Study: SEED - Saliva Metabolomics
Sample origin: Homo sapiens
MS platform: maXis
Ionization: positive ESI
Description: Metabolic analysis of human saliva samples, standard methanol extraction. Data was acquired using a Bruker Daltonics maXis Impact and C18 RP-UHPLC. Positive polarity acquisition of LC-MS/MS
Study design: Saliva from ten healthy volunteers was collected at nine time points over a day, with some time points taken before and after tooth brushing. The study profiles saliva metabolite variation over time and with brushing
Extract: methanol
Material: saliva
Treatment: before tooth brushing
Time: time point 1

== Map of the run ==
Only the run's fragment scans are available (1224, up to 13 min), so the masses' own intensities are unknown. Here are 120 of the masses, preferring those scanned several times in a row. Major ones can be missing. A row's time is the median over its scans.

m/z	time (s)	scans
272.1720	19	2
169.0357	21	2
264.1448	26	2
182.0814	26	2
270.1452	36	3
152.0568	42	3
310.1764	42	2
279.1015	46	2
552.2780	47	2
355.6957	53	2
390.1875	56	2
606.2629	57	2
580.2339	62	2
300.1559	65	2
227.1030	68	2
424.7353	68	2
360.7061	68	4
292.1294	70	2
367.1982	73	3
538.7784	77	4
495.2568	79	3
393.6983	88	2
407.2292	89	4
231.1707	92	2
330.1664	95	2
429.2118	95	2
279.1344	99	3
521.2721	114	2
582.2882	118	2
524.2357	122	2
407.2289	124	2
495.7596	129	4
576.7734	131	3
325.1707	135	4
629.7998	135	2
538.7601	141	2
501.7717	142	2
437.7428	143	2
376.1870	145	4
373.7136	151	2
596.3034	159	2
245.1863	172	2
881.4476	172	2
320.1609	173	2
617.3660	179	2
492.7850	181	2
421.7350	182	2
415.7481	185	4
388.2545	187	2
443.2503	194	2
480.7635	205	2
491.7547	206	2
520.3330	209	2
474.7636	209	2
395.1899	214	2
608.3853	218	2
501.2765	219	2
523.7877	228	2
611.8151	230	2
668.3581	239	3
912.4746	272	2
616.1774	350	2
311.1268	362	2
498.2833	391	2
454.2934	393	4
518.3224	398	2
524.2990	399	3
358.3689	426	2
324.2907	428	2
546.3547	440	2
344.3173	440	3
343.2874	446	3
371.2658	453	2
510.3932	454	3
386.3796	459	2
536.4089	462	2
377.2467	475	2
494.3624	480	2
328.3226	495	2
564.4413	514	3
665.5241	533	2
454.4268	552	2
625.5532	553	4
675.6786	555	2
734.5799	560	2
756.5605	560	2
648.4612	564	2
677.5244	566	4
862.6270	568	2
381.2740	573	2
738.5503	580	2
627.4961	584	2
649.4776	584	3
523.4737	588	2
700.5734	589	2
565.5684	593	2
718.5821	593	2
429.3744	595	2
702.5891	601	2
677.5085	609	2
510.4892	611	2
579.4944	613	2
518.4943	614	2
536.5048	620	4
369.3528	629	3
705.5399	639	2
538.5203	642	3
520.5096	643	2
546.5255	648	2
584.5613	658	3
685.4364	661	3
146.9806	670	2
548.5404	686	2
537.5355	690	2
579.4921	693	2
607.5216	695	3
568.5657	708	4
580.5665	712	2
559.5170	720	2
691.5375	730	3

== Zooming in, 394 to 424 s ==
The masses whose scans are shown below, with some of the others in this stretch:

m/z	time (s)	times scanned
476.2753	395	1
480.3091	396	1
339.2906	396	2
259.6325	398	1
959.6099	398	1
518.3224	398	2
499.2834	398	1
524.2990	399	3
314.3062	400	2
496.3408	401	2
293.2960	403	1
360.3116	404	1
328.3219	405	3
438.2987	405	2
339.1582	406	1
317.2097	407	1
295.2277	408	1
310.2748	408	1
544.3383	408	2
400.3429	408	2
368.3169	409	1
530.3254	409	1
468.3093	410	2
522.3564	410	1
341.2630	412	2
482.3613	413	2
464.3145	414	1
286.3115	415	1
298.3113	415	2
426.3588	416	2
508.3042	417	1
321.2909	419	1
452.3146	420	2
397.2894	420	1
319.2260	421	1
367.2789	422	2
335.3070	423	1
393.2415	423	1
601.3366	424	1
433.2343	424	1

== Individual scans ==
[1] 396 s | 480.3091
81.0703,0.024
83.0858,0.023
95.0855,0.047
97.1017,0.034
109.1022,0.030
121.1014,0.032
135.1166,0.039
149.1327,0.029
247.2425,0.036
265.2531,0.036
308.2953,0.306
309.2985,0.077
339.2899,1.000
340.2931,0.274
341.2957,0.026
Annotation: Fragments: 339.2899 C21H39O3+, 308.2953 C20H38NO+, 95.0855 C7H11+. Level 3: LPE 18:1 | C23H46NO7P | [M+H]+. The chain is known only by its carbons and double bonds.

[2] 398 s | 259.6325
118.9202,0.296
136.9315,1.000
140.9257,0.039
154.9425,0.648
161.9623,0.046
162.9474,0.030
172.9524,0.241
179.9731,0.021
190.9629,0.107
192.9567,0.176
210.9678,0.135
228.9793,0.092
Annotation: Likely inorganic or metal-containing ion.

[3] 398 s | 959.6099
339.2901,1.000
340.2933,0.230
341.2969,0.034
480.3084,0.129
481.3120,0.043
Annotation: Comes out with scan 1, and the two masses fit one molecule, C23H46NO7P, as [M+H]+ there and [2M+H]+ here. That would make the ion C46H93N2O14P2+.

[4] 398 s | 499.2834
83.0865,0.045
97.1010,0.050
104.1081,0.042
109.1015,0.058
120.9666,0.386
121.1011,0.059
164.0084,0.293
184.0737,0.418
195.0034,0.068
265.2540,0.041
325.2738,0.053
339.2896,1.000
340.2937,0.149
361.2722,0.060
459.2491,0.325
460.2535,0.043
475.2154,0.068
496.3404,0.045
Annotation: Low-mass fragments fit 121.1011 C9H13+, 109.1015 C8H13+, 97.1010 C7H13+.

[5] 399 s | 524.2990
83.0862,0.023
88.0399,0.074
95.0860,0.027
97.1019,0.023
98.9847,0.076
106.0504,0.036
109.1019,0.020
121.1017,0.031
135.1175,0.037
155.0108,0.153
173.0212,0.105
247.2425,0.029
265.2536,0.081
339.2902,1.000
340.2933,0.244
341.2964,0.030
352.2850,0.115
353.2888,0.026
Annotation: Assigned ions: 339.2902 C21H39O3+, 155.0108 C3H8O5P+. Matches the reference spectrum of LPS 18:1: C24H46NO9P, ion [M+H]+. Class: lysophosphatidylserine.

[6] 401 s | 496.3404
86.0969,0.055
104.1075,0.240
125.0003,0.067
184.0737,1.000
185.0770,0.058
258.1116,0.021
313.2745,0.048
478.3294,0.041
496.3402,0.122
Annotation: Assigned ions: 184.0737 C5H15NO4P+, 125.0003 C2H6O4P+, 104.1075 C5H14NO+, 86.0969 C5H12N+. [M+H]+ of LPC 16:0, C24H50NO7P (rule-based lipid annotation).

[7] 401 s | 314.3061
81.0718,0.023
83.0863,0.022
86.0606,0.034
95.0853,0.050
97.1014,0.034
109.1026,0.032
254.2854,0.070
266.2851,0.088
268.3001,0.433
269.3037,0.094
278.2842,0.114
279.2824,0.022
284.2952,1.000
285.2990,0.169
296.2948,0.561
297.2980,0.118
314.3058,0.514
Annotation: Ion formula C19H40NO2+; adduct and structure open.
Candidates for C19H39NO2 [M+H]+, with the chance of each:
2-amino-1-hydroxynonadecan-3-one, CCCCCCCCCCCCCCCCC(=O)C(N)CO: 21%
not listed: 79%

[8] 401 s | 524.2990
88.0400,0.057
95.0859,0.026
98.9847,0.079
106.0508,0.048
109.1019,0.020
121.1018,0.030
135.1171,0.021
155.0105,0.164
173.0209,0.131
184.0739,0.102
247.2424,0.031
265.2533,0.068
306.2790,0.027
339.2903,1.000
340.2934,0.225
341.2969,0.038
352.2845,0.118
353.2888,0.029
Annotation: Assigned ions: 339.2903 C21H39O3+, 173.0209 C3H10O6P+, 155.0105 C3H8O5P+. [M+H]+ of C24H46NO9P. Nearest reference: LPS 18:1; the fit is partial.

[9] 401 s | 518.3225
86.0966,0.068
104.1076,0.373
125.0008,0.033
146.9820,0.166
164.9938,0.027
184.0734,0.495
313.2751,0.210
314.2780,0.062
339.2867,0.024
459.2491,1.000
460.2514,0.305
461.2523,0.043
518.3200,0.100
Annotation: Elutes with scan 6, and together they fit one molecule, C24H50NO7P, as [M+H]+ there and [M+Na]+ here. [M+Na]+ of C24H50NO7P. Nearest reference: LPC 16:0; the fit is partial. Compound class: lysophosphatidylcholine.

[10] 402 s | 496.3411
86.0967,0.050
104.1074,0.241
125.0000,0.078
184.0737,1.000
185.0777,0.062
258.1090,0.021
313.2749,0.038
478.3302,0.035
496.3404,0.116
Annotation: Assigned ions: 184.0737 C5H15NO4P+, 125.0000 C2H6O4P+, 104.1074 C5H14NO+. Lipid: LPC 16:0 (C24H50NO7P, [M+H]+).

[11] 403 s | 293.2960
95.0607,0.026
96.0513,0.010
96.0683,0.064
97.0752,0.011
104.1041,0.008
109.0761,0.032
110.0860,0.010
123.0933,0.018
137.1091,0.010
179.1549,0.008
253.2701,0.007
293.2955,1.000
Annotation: Best ion formula, uncertain: C19H37N2+.
Candidates for C19H36N2 [M+H]+, with the chance of each:
3-methyl-2-pentadecyl-1H-imidazol-3-ium, CCCCCCCCCCCCCCCc1nccn1C: 16%
1-methyl-2-(2-pentyldecyl)imidazole, CCCCCCCCC(CCCCC)Cc1nccn1C: 9%
5-methyl-2-pentadecyl-1H-imidazole, CCCCCCCCCCCCCCCc1ncc(C)[nH]1: 6%
not listed: 69%

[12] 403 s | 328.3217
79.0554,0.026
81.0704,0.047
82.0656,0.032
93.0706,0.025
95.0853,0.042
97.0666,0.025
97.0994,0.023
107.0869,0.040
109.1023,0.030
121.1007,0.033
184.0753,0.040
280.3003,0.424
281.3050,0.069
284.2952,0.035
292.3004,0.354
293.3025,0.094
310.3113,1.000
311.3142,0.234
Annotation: Assigned product ions: 310.3113 C20H40NO+, 292.3004 C20H38N+, 280.3003 C19H38N+. Ion C20H42NO2+, likely [M+H]+ of C20H41NO2; structure open. Likely class: Organooxygen compounds.

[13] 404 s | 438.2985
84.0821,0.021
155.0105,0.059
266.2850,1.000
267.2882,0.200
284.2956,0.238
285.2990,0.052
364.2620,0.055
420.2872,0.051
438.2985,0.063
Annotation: Lipid LPE O-16:1 (C21H44NO6P, [M+H]+), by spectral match. Double-bond position and branching are not determined. Class: ether lysophosphatidylethanolamine.

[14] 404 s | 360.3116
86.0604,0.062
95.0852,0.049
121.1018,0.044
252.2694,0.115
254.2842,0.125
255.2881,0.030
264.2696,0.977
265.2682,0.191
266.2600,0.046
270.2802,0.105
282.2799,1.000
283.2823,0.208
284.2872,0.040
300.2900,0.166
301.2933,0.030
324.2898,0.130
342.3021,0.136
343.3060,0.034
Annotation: Mass differences fit H2O to 342.3021, C2H4O2 to 300.2900. A weak lead: Cer 20:0;O3, C20H41NO4, [M+H]+.

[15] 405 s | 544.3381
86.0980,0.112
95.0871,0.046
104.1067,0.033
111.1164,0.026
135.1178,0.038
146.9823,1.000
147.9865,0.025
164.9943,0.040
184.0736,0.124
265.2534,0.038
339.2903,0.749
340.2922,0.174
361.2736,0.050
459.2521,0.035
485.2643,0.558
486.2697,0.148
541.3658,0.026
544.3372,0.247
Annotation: Ion C26H52NNaO7P+, likely [M+Na]+ of C26H52NO7P; structure open. Likely class: Glycerophospholipids.

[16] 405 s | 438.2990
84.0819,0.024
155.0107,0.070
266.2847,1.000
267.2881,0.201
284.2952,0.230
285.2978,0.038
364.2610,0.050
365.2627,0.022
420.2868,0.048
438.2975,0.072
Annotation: [M+H]+ of LPE O-16:1, C21H44NO6P; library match, given at the level the spectrum supports.

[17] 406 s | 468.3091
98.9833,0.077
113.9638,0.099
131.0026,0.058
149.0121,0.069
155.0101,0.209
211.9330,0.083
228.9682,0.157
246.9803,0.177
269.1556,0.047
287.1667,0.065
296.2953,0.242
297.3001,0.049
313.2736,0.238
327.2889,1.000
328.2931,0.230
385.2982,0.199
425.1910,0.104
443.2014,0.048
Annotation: Lipid: LPE 17:0 (C22H46NO7P, [M+H]+).

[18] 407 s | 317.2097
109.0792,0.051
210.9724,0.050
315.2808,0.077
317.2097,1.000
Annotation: Ion formula C18H30NaO3+; adduct and structure open. Another ion of the same compound would help confirm this.

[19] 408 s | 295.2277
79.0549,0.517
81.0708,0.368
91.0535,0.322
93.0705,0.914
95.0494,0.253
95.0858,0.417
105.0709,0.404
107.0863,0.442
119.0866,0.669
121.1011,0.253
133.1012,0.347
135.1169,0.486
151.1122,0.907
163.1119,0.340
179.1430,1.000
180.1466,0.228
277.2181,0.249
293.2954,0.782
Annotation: Ion formula C18H31O3+; adduct and structure open.

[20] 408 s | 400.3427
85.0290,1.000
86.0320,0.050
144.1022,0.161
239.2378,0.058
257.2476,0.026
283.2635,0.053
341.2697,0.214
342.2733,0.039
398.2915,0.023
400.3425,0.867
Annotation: Fragments: 341.2697 C20H37O4+, 239.2378 C16H31O+, 144.1022 C7H14NO2+, 85.0290 C4H5O2+. Fragments are those of a acylcarnitine. Mass fits CAR 16:0, C23H45NO4, as [M+H]+. The spectrum gives chain length, not branching or attachment site.

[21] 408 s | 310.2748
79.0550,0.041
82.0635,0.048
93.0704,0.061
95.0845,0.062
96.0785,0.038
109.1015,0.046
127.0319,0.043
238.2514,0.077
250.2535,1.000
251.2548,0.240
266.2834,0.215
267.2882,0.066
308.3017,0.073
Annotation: Mass differences fit C2H4O2 to 250.2535. Ion formula C19H36NO2+; adduct and structure open. This scan alone may not settle the call.

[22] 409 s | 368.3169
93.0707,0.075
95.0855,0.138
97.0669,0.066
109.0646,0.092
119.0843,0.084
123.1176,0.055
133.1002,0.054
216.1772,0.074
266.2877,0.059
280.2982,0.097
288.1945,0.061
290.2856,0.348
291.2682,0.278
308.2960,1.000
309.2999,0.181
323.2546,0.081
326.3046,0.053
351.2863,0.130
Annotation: Ion formula C22H42NO3+; adduct and structure open.
Candidates for C22H41NO3 [M+H]+, with the chance of each:
3-O-acetylspectaline, CC(=O)CCCCCCCCCCCCC1CCC(OC(C)=O)C(C)N1: 34%
2-[[(Z)-octadec-9-enoyl]amino]ethyl acetate, CCCCCCCCC=CCCCCCCCC(=O)NCCOC(C)=O: 6%
not listed: 60%

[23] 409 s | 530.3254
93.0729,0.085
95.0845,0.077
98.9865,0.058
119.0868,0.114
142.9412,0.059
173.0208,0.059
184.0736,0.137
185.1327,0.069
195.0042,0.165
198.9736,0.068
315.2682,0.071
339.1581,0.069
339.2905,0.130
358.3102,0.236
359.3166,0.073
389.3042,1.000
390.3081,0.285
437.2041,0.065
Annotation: Ion formula C27H49NO7P+; adduct and structure open. This scan alone may not settle the call.

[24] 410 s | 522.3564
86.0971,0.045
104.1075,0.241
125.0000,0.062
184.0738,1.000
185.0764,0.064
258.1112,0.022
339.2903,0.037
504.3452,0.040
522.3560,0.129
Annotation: Comes out with scan 15, and the two masses fit one molecule, C26H52NO7P, as [M+Na]+ there and [M+H]+ here. LPC 18:1, C26H52NO7P, [M+H]+; lysophosphatidylcholine by its class-specific fragments.

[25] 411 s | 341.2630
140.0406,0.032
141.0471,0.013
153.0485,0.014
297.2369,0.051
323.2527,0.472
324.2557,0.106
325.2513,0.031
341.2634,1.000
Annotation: Mass differences fit H2O to 323.2527. Fragments: 323.2527 C19H35N2S+, 297.2369 C17H33N2S+. Best ion formula, uncertain: C19H37N2OS+.

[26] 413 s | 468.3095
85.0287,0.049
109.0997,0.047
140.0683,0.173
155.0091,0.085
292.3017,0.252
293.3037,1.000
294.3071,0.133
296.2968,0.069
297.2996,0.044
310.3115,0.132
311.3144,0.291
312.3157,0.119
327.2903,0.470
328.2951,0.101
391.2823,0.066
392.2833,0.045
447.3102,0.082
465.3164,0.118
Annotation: Peaks explained: 327.2903 C20H39O3+, 310.3115 C20H40NO+, 292.3017 C20H38N+. Fragments are those of a lysophosphatidylethanolamine. Mass fits LPE 17:0, C22H46NO7P, as [M+H]+.

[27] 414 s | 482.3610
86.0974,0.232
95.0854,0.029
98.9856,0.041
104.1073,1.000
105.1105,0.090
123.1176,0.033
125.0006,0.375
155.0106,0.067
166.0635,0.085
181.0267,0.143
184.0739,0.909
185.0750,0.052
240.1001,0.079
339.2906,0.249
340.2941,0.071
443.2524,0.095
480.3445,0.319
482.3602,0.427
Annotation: Level 3: C24H52NO6P | [M+H]+ | LPC O-16:0 or isomer.

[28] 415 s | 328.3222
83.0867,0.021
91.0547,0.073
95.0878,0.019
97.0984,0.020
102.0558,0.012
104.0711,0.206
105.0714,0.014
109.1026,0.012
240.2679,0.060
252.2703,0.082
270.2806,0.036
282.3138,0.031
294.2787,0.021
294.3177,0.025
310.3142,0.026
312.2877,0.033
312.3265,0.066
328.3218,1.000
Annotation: Ion formula C20H42NO2+; adduct and structure open.

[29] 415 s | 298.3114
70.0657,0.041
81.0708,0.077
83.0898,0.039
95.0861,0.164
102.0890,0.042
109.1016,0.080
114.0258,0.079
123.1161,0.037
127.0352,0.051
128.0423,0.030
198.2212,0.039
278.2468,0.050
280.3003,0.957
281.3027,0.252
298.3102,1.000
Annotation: Mass differences fit H2O to 280.3003. Best ion formula, uncertain: C19H40NO+. This spectrum alone may not be enough to confirm it.

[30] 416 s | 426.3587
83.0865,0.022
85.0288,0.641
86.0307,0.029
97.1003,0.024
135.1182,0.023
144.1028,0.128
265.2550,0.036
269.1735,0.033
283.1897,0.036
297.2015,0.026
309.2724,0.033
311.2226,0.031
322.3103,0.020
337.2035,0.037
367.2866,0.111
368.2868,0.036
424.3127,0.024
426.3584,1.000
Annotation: Fragments are those of a acylcarnitine. Mass fits CAR 18:1, C25H47NO4, as [M+H]+.

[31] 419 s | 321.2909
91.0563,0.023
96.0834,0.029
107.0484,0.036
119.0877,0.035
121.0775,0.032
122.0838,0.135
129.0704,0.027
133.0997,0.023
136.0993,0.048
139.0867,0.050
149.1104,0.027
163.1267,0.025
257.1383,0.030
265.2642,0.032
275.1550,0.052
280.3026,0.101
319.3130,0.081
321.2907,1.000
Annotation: Best ion formula, uncertain: C20H37N2O+.

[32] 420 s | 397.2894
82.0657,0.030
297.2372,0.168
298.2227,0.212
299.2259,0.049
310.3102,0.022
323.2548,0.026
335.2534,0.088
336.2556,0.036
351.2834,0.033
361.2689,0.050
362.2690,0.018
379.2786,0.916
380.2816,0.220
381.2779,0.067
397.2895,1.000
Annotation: Mass differences fit H2O to 379.2786. Formula candidates: C22H41N2O2S+ 0.14.

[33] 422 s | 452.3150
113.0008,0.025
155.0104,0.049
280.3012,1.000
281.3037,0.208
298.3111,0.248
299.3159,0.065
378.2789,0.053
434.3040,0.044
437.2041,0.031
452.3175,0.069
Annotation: A weak lead: LPE O-17:1, C22H46NO6P, [M+H]+.

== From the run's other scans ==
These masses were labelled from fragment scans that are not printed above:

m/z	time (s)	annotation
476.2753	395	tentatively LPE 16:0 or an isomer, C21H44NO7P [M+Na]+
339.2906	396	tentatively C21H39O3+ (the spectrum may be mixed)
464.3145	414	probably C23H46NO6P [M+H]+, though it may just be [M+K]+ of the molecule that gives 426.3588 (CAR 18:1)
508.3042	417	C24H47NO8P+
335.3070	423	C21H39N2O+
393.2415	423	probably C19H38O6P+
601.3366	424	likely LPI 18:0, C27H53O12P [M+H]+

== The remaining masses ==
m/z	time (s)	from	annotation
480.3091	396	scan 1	LPE 18:1, C23H46NO7P [M+H]+
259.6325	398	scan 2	probably an inorganic or metal-containing ion
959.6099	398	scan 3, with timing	probably [2M+H]+ of the molecule that gives 480.3091 (LPE 18:1)
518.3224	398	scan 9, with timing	probably [M+Na]+ of the molecule that gives 496.3408 (LPC 16:0)
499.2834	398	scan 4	unknown
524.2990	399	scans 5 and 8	putatively LPS 18:1, C24H46NO9P [M+H]+
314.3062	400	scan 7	C19H40NO2+
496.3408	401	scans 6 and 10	LPC 16:0, C24H50NO7P [M+H]+
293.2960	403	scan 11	tentatively C19H37N2+
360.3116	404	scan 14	tentatively Cer 20:0;O3, C20H41NO4 [M+H]+
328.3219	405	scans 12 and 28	probably C20H41NO2 [M+H]+
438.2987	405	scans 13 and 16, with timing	putatively LPE O-16:1, C21H44NO6P [M+H]+, though it may just be [M+K]+ of the molecule that gives 400.3429 (CAR 16:0)
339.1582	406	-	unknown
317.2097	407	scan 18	probably C18H30NaO3+
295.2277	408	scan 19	C18H31O3+
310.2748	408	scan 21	probably C19H36NO2+
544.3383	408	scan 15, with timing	probably [M+Na]+ of the molecule that gives 522.3564 (LPC 18:1)
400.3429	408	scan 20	CAR 16:0, C23H45NO4 [M+H]+
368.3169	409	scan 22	C22H42NO3+
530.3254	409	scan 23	probably C27H49NO7P+
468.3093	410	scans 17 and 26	LPE 17:0, C22H46NO7P [M+H]+
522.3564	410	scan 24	LPC 18:1, C26H52NO7P [M+H]+
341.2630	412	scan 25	tentatively C19H37N2OS+
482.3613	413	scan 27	tentatively LPC O-16:0 or an isomer, C24H52NO6P [M+H]+
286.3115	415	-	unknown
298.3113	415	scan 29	tentatively C19H40NO+
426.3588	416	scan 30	CAR 18:1, C25H47NO4 [M+H]+
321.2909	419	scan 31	tentatively C20H37N2O+
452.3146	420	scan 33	tentatively LPE O-17:1, C22H46NO6P [M+H]+
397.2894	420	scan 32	unknown
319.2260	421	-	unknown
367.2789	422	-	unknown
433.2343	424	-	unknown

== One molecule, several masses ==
- At 396 s, 2 masses probably come from one molecule, LPE 18:1 (C23H46NO7P): 480.3091 [M+H]+ and 959.6099 [2M+H]+.
- At 401 s, 2 masses probably come from one molecule, LPC 16:0 (C24H50NO7P): 496.3408 [M+H]+ and 518.3224 [M+Na]+.
- At 410 s, 2 masses probably come from one molecule, LPC 18:1 (C26H52NO7P): 522.3564 [M+H]+ and 544.3383 [M+Na]+.